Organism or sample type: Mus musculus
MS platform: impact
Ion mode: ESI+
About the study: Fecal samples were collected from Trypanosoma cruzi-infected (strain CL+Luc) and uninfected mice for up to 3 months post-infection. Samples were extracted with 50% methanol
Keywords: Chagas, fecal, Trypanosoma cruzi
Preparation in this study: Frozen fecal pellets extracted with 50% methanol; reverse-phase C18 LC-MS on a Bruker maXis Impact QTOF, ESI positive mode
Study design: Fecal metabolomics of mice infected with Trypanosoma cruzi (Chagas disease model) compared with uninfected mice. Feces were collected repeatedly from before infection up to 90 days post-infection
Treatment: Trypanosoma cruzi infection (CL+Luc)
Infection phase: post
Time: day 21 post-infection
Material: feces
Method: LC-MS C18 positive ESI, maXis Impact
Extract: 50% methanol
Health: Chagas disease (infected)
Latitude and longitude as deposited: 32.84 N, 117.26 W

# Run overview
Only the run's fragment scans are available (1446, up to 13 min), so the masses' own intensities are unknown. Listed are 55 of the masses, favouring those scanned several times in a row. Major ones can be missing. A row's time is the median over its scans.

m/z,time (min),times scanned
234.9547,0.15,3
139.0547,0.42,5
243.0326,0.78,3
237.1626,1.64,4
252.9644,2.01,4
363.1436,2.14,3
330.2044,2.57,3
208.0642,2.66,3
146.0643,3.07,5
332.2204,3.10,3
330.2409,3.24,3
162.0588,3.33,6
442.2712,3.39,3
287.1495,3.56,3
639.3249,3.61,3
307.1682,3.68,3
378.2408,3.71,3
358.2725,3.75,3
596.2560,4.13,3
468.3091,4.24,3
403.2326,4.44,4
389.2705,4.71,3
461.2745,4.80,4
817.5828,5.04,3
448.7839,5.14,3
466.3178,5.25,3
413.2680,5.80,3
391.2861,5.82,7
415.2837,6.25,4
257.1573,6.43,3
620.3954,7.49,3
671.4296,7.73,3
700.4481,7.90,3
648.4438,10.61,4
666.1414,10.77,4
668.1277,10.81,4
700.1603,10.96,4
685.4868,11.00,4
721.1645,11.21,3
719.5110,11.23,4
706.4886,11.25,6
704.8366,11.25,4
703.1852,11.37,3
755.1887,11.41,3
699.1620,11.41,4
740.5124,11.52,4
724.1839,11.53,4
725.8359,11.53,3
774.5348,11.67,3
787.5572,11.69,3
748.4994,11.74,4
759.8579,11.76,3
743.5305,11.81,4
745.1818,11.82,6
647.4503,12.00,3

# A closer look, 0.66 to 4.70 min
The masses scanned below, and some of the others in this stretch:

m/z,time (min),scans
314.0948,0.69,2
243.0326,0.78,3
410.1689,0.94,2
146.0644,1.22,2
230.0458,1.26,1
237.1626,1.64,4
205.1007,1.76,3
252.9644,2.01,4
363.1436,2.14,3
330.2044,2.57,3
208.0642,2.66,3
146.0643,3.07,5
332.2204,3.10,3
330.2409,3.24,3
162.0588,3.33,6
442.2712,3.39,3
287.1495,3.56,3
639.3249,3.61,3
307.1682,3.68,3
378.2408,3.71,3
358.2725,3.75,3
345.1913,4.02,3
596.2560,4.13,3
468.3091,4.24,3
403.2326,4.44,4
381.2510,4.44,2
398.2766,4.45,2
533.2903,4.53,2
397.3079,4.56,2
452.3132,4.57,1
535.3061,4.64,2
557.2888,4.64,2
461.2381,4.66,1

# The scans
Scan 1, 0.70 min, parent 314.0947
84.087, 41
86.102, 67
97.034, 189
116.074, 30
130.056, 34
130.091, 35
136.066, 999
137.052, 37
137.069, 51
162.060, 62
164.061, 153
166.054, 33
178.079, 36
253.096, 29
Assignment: [M+H]+ of C11H15N5O4S; best candidate, uncertain: 5'-Deoxy-5'-(methylsulfinyl)adenosine, C[S+]([O-])CC1OC(n2cnc3c(N)ncnc32)C(O)C1O. This scan alone may not settle the call. Confidence 0.66.
Peaks: 162.060: C6H12NO2S+
Chance of each structure for C11H15N5O4S [M+H]+: 5'-Deoxy-5'-(methylsulfinyl)adenosine, C[S+]([O-])CC1OC(n2cnc3c(N)ncnc32)C(O)C1O, p=0.66 | none of these, p=0.34

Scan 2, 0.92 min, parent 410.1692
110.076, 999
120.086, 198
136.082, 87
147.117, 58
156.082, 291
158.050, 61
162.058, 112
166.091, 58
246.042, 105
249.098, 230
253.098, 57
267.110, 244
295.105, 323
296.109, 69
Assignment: By mass alone: 156.082 C11H10N+, 147.117 C11H15+. Formula: undetermined. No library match.

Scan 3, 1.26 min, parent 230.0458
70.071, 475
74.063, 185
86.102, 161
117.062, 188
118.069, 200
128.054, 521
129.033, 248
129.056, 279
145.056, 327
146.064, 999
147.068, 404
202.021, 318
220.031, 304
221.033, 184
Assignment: Formula: undetermined. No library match.

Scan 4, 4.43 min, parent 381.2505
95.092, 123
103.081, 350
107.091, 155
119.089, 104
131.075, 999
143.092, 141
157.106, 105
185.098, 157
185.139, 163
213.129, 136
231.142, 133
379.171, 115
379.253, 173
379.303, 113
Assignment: Ion formula probably C18H37O8+. Another ion of the same compound would help confirm this. Some main peaks are unassigned, so the spectrum may be mixed.

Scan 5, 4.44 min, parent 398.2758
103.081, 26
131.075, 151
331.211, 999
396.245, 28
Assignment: Ion C18H40NO8+, likely [M+NH4]+ of C18H36O8; structure open. Another ion of the same compound would help confirm this. Confidence 0.79.
Peaks: 331.211: C17H31O6+

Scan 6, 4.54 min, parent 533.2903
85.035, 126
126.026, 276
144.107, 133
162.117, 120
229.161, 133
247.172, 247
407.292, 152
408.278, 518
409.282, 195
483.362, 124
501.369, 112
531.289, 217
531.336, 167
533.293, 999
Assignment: Formula: undetermined. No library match.

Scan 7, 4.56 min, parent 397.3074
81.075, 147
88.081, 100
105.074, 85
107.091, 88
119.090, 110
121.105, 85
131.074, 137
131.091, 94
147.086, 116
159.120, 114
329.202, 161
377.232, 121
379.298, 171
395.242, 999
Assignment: Losses from the precursor: H2O to 379.298. Formula: undetermined. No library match.

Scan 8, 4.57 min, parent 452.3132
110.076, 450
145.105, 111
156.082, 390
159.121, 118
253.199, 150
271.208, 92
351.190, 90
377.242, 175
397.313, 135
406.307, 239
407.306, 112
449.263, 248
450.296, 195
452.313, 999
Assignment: Ion formula probably C24H42N3O5+.

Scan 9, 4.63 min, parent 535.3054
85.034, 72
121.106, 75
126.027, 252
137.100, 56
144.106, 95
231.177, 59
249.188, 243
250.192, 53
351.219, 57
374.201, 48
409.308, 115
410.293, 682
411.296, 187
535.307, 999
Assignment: Ion formula probably C25H47N2O8S+. Confidence 0.64.
Peaks: 410.293: C23H40NO5+ | 409.308: C23H41N2O4+ | 374.201: C18H32NO5S+ | 351.219: C20H31O5+ | 249.188: C13H29O2S+ | 231.177: C16H23O+
Chance of each structure for C25H46N2O8S [M+H]+: C[N+](C)(C)CC(CC(=O)[O-])OC(=O)CCCCCCCC=CCCCCCC(=O)NCCS(=O)(=O)O (in silico), p=0.22 | none of these, p=0.78

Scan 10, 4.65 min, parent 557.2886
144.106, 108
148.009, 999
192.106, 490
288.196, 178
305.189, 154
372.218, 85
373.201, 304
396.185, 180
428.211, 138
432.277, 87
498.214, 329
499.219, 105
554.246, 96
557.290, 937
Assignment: Ion formula probably C25H46N2NaO8S+. Another ion of the same compound would help confirm this. Confidence 0.74.
Peaks: 557.290: C25H46N2NaO8S+ (precursor) | 498.214: C22H37NNaO8S+ (C3H9N lost) | 396.185: C18H31NNaO5S+ | 192.106: C8H18NO2S+ | 148.009: C5H5N2NaS+•

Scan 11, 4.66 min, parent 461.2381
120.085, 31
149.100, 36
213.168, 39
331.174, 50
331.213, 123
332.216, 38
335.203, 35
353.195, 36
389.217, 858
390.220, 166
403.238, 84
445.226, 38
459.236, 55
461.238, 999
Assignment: Ion formula probably C20H38NaO10+. Confidence 0.64.
Peaks: 461.238: C20H38NaO10+ (precursor) | 353.195: C17H30NaO6+ | 331.174: C14H28NaO7+
Chance of each structure for C20H38O10 [M+Na]+: C=CCOCCOCCOCCOCCOCCOCCOCCOCCC(=O)O, p=0.47 | none of these, p=0.53

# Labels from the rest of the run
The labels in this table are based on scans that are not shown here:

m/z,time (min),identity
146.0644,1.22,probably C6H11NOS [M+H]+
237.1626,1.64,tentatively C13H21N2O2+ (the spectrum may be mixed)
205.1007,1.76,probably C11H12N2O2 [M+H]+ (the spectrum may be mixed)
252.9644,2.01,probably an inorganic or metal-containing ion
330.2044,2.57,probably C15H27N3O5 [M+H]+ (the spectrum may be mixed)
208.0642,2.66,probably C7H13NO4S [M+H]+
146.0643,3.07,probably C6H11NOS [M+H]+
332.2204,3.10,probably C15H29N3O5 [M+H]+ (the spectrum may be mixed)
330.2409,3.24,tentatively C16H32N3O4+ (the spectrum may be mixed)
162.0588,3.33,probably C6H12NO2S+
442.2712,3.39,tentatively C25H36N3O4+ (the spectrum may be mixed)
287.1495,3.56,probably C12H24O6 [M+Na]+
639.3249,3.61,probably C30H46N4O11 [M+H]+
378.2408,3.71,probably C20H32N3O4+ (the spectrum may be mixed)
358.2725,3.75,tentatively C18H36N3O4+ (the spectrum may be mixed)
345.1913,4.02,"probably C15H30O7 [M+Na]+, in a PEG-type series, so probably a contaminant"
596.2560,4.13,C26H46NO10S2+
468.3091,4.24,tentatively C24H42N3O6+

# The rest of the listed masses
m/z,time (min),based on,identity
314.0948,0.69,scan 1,"tentatively 5'-Deoxy-5'-(methylsulfinyl)adenosine, C11H15N5O4S [M+H]+"
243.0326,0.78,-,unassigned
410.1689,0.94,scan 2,unassigned
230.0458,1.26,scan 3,unassigned
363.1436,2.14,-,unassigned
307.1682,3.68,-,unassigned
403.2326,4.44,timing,probably [M+Na]+ of the molecule that gives 398.2766 (C18H36O8)
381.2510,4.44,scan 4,tentatively C18H37O8+ (the spectrum may be mixed)
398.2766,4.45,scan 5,probably C18H36O8 [M+NH4]+
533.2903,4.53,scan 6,unassigned
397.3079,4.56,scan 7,unassigned
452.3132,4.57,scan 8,tentatively C24H42N3O5+
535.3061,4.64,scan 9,tentatively C25H47N2O8S+
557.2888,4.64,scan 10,tentatively C25H46N2NaO8S+
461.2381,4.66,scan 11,tentatively C20H38NaO10+

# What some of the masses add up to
- At 4.45 min, 2 masses probably come from one molecule, C18H36O8: 398.2766 [M+NH4]+ and 403.2326 [M+Na]+.